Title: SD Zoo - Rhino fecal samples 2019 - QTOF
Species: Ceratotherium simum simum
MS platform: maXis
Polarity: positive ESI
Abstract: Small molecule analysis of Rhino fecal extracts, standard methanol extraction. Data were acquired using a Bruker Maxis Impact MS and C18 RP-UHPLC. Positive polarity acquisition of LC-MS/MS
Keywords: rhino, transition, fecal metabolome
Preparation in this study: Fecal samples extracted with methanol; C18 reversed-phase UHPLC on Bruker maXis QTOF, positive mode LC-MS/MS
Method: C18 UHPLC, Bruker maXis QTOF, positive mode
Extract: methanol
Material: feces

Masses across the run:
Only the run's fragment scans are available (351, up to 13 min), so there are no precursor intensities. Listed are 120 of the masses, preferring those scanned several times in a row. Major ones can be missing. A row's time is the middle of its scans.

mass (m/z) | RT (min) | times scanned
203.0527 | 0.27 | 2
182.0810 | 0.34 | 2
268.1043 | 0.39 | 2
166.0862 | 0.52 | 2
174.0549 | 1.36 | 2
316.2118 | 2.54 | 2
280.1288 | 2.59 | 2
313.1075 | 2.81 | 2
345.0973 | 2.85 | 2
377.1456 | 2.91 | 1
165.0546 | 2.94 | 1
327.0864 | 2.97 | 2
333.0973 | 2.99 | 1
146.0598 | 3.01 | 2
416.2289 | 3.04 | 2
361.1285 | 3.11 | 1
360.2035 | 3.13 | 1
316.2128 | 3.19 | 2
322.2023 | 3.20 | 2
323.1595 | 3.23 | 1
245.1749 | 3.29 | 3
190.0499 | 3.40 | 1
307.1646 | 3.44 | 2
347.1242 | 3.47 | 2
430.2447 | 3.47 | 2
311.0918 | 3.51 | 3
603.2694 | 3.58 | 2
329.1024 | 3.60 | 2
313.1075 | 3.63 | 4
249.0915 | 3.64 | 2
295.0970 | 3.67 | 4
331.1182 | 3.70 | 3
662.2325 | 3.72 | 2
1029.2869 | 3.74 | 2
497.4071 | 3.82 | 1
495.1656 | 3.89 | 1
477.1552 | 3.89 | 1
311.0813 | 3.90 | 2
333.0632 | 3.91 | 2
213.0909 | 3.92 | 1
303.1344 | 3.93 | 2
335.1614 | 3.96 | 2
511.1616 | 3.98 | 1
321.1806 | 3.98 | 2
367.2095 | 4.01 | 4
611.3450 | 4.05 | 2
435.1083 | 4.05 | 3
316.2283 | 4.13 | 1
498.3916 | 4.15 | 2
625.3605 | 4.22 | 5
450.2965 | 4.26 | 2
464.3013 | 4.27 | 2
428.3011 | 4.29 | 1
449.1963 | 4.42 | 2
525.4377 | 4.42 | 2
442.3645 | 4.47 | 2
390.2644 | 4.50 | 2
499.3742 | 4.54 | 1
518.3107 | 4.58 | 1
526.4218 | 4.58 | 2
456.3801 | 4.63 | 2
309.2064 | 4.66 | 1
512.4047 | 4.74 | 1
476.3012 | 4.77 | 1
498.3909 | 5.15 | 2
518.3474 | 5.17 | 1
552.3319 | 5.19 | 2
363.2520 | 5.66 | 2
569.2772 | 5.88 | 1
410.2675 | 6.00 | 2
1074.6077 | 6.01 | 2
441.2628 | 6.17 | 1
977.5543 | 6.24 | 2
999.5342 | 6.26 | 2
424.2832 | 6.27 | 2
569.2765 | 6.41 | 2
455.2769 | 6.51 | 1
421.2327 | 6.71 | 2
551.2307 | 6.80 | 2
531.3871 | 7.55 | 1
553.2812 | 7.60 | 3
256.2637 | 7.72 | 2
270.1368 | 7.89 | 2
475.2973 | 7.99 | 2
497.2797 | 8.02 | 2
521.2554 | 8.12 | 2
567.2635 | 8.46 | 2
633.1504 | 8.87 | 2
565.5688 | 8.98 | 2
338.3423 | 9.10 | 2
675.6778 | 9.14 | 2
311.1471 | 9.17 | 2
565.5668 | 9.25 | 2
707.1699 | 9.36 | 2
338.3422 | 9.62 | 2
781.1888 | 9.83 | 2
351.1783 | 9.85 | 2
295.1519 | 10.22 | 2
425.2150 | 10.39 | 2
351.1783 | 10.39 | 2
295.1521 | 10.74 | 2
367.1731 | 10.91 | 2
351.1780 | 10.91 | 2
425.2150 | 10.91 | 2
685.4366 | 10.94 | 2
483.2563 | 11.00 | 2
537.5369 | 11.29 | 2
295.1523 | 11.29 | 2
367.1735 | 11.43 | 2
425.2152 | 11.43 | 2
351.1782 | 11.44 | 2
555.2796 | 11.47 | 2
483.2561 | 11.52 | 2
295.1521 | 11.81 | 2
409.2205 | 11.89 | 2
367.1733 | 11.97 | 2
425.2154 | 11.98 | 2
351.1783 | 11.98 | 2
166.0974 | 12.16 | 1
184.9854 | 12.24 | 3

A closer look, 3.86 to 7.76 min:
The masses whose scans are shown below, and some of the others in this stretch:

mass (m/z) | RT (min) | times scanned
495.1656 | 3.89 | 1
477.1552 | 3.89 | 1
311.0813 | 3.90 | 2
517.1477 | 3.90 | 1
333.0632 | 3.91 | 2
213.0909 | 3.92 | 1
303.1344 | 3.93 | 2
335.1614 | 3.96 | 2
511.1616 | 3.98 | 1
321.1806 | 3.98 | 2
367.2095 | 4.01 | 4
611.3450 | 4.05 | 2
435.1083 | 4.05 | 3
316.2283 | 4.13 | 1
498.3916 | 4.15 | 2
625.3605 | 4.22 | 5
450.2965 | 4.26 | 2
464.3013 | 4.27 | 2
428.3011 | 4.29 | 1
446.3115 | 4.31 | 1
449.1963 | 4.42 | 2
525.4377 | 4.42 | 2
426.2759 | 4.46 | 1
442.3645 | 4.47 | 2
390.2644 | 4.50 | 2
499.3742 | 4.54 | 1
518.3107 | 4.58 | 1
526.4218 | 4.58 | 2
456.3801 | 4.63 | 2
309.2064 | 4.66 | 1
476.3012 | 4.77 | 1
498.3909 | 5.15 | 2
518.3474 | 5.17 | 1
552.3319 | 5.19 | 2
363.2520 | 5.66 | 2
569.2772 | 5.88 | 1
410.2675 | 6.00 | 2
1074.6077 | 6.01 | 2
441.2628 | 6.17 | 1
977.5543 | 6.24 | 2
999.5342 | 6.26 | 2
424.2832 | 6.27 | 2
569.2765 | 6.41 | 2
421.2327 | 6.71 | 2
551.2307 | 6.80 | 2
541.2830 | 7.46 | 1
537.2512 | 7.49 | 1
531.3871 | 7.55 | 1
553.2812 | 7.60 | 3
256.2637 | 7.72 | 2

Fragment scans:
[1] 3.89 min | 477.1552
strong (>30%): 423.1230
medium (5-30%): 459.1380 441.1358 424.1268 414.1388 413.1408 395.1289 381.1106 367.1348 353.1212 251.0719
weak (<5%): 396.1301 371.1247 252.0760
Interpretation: Likely formula C27H24O8 ([M+H]+, ion C27H25O8+). Estimated probability 0.87.
Peaks: 441.1358 C27H21O6+ loss of 2 H2O | 423.1230 C27H19O5+ loss of 3 H2O | 413.1408 C26H21O5+ loss of CH2O2 + H2O | 395.1289 C26H19O4+ | 381.1106 C25H17O4+ | 367.1348 C25H19O3+ | 251.0719 C16H11O3+

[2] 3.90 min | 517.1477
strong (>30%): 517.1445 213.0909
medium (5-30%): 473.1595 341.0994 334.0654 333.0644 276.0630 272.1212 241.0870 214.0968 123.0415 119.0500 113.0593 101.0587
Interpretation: Neutral losses: CO2 to 473.1595. No formula scored well. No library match.

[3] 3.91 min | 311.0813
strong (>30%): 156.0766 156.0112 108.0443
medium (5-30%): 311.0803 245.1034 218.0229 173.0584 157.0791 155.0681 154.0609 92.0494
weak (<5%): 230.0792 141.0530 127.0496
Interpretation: Likely Sulfadimethoxine, COc1cc(NS(=O)(=O)c2ccc(N)cc2)nc(OC)n1 (C12H14N4O4S, [M+H]+). Estimated probability 0.79. Class: Benzene and substituted derivatives.
Ranked candidates for C12H14N4O4S [M+H]+: Sulfadimethoxine, COc1cc(NS(=O)(=O)c2ccc(N)cc2)nc(OC)n1: 0.79 | sulphamoprine, COc1cc(OC)nc(NS(=O)(=O)c2ccc(N)cc2)n1: 0.09 | Sulfadoxine, COc1ncnc(NS(=O)(=O)c2ccc(N)cc2)c1OC: 0.05 | other: 0.07
Peaks: 311.0803 precursor | 245.1034 C12H13N4O2+ loss of H2O2S | 218.0229 C6H8N3O4S+ (*S(=O)(=O)Nc1cc(OC)nc(OC)n1) | 156.0766 C6H10N3O2+ (*Nc1cc(OC)nc(OC)n1) | 156.0112 C6H6NO2S+ (*S(=O)(=O)c1ccc(N)cc1) | 154.0609 C6H8N3O2+ (*Nc1cc(OC)nc(OC)n1) | 127.0496 C5H7N2O2+ | 108.0443 C6H6NO+ | 92.0494 C6H6N+ (*c1ccc(N)cc1)

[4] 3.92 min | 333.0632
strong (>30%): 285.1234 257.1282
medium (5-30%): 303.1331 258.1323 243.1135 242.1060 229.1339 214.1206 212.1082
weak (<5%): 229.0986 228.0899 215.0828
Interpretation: Comes out with scan 3, and together they fit one molecule, C12H14N4O4S, as [M+H]+ there and [M+Na]+ here. That would make the ion C12H14N4NaO4S+.

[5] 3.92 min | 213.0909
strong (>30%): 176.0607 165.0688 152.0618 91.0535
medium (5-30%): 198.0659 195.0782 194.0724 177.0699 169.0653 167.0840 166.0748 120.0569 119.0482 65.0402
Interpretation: Likely formula C14H12O2 ([M+H]+, ion C14H13O2+). Estimated probability 0.89.
Ranked candidates for C14H12O2 [M+H]+: 3-[(E)-2-(4-hydroxyphenyl)ethenyl]phenol, Oc1ccc(C=Cc2cccc(O)c2)cc1: 0.08 | stilbene-4,4'-diol, Oc1ccc(C=Cc2ccc(O)cc2)cc1: 0.07 | other: 0.85
Peaks: 177.0699 C14H9+ loss of 2 H2O | 169.0653 C12H9O+ loss of C2H4O | 165.0688 C13H9+ loss of CH4O2 | 119.0482 C8H7O+ loss of C6H6O | 91.0535 C7H7+

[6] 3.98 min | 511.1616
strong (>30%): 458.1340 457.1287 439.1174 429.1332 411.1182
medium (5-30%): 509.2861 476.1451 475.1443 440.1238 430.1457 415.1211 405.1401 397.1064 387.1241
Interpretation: Ion formula probably C27H27O10+. Estimated probability 0.61.
Peaks: 457.1287 C27H21O7+ loss of 3 H2O | 439.1174 C27H19O6+ | 429.1332 C26H21O6+ | 397.1064 C25H17O5+ | 387.1241 C24H19O5+

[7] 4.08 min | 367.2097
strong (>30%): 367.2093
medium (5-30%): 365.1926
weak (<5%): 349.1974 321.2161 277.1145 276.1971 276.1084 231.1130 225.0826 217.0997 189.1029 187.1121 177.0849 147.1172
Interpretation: Ion formula probably C18H32NaO6+. A better scan would help confirm this.

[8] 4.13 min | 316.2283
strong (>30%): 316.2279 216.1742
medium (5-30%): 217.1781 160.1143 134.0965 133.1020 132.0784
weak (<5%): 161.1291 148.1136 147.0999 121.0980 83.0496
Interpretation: The ion is C20H30NO2+. A better scan would help confirm this. Estimated probability 0.97.
Peaks: 316.2279 precursor | 216.1742 C15H22N+ | 134.0965 C9H12N+ | 133.1020 C10H13+ | 83.0496 C5H7O+

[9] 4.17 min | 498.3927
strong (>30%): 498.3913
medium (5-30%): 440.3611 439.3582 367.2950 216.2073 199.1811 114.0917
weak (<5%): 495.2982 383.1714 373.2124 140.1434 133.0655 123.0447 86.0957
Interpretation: Small ions: 140.1434 C9H18N+, 123.0447 C7H7O2+, 86.0957 C5H12N+. No formula scored well. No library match.

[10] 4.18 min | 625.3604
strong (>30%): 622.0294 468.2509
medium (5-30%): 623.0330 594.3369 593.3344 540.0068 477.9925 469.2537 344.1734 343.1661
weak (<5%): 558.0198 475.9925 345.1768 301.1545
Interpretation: The ion is C34H49N4O7+. A better scan would help confirm this. Much of the strong signal is not assigned to this ion.

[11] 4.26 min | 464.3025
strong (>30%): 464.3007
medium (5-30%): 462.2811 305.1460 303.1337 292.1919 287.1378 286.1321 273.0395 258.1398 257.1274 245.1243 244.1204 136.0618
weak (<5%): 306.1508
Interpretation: Ion formula probably C26H42NO6+. A better scan would help confirm this.

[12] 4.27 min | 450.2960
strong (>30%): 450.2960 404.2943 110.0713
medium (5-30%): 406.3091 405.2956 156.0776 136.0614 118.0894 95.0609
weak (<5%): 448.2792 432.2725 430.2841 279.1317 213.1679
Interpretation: Likely formula C24H39N3O5 ([M+H]+, ion C24H40N3O5+). Estimated probability 0.76.
Peaks: 450.2960 precursor | 406.3091 C23H40N3O3+ loss of CO2 | 279.1317 C14H19N2O4+ | 156.0776 C6H10N3O2+ | 136.0614 C4H10NO4+ | 110.0713 C5H8N3+ | 95.0609 C5H7N2+

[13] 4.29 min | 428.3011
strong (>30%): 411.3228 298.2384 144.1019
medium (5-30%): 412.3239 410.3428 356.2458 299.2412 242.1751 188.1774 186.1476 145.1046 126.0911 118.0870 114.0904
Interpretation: Ion formula probably C23H42NO6+. Estimated probability 0.50.
Peaks: 356.2458 C19H34NO5+ loss of C4H8O | 298.2384 C17H32NO3+ | 242.1751 C13H24NO3+ | 186.1476 C10H20NO2+ | 144.1019 C7H14NO2+ | 126.0911 C7H12NO+ | 118.0870 C5H12NO2+ | 114.0904 C6H12NO+

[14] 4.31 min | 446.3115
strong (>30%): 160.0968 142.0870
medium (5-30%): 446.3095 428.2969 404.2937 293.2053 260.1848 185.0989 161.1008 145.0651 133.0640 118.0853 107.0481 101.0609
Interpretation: Ion formula probably C23H44NO7+. Estimated probability 0.57.
Peaks: 446.3095 precursor | 260.1848 C13H26NO4+ | 160.0968 C7H14NO3+ | 145.0651 C10H9O+ | 142.0870 C7H12NO2+ | 133.0640 C9H9O+ | 118.0853 C5H12NO2+ | 107.0481 C7H7O+ | 101.0609 C5H9O2+

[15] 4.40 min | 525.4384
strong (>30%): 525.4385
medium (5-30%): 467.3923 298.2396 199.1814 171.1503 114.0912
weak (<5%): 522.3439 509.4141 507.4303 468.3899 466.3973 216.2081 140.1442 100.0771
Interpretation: Neutral losses: H2O to 507.4303. Small ions: 171.1503 C9H19N2O+, 140.1442 C9H18N+. Formula candidates: C29H57N4O4+, score 0.35; C34H57N2O2+, score 0.35. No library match.

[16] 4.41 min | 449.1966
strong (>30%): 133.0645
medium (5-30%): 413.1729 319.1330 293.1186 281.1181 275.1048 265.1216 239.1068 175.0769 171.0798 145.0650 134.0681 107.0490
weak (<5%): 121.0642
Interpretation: Likely formula C27H28O6 ([M+H]+, ion C27H29O6+). Estimated probability 0.87.
Peaks: 413.1729 C27H25O4+ loss of 2 H2O | 319.1330 C21H19O3+ | 293.1186 C19H17O3+ | 281.1181 C18H17O3+ | 275.1048 C19H15O2+ | 265.1216 C18H17O2+ | 239.1068 C16H15O2+ | 171.0798 C12H11O+ | 145.0650 C10H9O+ | 133.0645 C9H9O+ | 121.0642 C8H9O+ | 107.0490 C7H7O+

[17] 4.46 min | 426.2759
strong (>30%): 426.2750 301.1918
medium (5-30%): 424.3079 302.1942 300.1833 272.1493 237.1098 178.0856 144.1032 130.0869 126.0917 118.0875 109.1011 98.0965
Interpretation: Small ions: 130.0869 C6H12NO2+, 118.0875 C5H12NO2+, 109.1011 C8H13+, 98.0965 C6H12N+. No formula scored well. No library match.

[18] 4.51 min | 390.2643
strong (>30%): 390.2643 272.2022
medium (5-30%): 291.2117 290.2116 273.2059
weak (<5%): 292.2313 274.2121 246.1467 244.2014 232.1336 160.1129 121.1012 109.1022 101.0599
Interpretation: Likely formula C23H35NO4 ([M+H]+, ion C23H36NO4+). Estimated probability 0.78.
Peaks: 390.2643 precursor | 291.2117 C22H27+ | 290.2116 C18H28NO2+ | 272.2022 C18H26NO+ | 232.1336 C14H18NO2+ | 160.1129 C11H14N+ | 121.1012 C9H13+ | 109.1022 C8H13+ | 101.0599 C5H9O2+

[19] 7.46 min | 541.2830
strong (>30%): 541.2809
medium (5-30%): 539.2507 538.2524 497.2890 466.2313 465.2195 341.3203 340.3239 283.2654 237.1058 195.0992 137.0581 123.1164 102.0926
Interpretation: Small ions: 123.1164 C9H15+, 102.0926 C5H12NO+. No formula scored well. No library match.

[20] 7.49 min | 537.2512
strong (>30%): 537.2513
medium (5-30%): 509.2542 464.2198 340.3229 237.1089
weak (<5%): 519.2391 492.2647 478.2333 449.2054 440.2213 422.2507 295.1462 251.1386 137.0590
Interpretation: Likely formula C32H32N4O4 ([M+H]+, ion C32H33N4O4+). A better scan would help confirm this. Estimated probability 0.75.
Ranked candidates for C32H32N4O4 [M+H]+: C=Cc1c(C)c2cc3nc(cc4[nH]c(cc5nc(cc1[nH]2)C(C)=C5CC)c(C)c4C(=O)O)C(CCC(=O)O)=C3C: 0.08 | CCC1=C(C)C2=CC3=NC(=CC4=NC(=CC5=NC(=CC1=N2)C(C)=C5)C(C)=C4CCC(=O)O)C(CCC(=O)O)=C3C: 0.04 | other: 0.88
Peaks: 537.2513 precursor | 519.2391 C32H31N4O3+ loss of H2O | 509.2542 C31H33N4O3+ loss of CO | 464.2198 C31H30NO3+ loss of CH3N3O | 440.2213 C29H30NO3+ loss of C3H3N3O | 422.2507 C30H32NO+ | 251.1386 C13H19N2O3+ | 137.0590 C8H9O2+

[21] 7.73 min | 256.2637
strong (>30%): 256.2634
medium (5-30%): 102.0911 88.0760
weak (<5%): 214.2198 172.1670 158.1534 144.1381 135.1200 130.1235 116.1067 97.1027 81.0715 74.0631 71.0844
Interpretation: [M+H]+ of C16H33NO; probably amylamine-C11:0, CCCCCCCCCCC(=O)NCCCCC or a near isomer. Estimated probability 0.72. Class: Fatty Acyls.
Peaks: 256.2634 precursor | 158.1534 C9H20NO+ loss of C7H14 | 144.1381 C8H18NO+ | 130.1235 C7H16NO+ | 116.1067 C6H14NO+ | 102.0911 C5H12NO+ | 88.0760 C4H10NO+ | 71.0844 C5H11+

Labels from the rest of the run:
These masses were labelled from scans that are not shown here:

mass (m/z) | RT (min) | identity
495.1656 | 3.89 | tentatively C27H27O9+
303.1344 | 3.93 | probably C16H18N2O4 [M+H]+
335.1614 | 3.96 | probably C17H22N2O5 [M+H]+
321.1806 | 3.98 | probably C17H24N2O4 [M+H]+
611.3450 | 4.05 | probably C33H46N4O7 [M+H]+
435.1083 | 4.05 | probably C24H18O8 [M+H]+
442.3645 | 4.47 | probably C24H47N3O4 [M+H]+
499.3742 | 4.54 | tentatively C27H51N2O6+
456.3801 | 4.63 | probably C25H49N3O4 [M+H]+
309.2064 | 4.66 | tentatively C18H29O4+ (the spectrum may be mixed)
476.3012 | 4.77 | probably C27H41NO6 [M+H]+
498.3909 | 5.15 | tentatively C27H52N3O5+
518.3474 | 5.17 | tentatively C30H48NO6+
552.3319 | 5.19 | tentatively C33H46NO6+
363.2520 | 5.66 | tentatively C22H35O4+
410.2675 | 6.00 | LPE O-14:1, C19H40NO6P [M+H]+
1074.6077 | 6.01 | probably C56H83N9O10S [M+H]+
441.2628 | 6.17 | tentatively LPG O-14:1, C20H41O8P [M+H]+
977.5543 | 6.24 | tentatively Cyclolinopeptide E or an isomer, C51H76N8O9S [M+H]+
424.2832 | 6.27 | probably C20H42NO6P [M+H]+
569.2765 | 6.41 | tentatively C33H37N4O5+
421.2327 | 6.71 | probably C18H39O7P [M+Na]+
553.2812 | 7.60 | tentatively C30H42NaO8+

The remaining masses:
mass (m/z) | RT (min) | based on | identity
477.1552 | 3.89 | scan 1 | probably C27H24O8 [M+H]+
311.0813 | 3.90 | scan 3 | likely Sulfadimethoxine, C12H14N4O4S [M+H]+, often an added standard
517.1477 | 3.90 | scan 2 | unlabelled
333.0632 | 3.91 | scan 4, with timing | probably [M+Na]+ of the molecule that gives 311.0813 (likely Sulfadimethoxine), often an added standard
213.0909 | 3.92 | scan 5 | probably C14H12O2 [M+H]+
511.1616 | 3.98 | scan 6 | tentatively C27H27O10+
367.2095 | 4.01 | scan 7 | tentatively C18H32NaO6+
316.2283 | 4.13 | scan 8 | probably C20H30NO2+
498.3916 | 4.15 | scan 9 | unlabelled
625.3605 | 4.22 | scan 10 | probably C34H49N4O7+ (the spectrum may be mixed)
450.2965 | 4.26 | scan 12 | probably C24H39N3O5 [M+H]+
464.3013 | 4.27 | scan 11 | tentatively C26H42NO6+
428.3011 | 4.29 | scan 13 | tentatively C23H42NO6+
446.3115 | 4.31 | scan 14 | tentatively C23H44NO7+
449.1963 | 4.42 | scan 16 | probably C27H28O6 [M+H]+
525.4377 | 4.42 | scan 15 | unlabelled
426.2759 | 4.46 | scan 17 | unlabelled
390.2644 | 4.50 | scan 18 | probably C23H35NO4 [M+H]+
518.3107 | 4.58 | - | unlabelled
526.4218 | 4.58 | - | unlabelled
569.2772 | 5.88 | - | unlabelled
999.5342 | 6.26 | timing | probably [M+Na]+ of the molecule that gives 977.5543 (tentatively Cyclolinopeptide E or an isomer)
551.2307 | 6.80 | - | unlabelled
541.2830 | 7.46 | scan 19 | unlabelled
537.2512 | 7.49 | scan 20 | probably C32H32N4O4 [M+H]+
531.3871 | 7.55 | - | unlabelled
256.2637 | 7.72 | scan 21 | likely amylamine-C11:0 or an isomer, C16H33NO [M+H]+

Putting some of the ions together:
- At 3.90 min, 2 masses probably come from one molecule, likely Sulfadimethoxine (C12H14N4O4S), often an added standard: 311.0813 [M+H]+ and 333.0632 [M+Na]+.
- At 6.24 min, 2 masses probably come from one molecule, tentatively Cyclolinopeptide E or an isomer (C51H76N8O9S): 977.5543 [M+H]+ and 999.5342 [M+Na]+.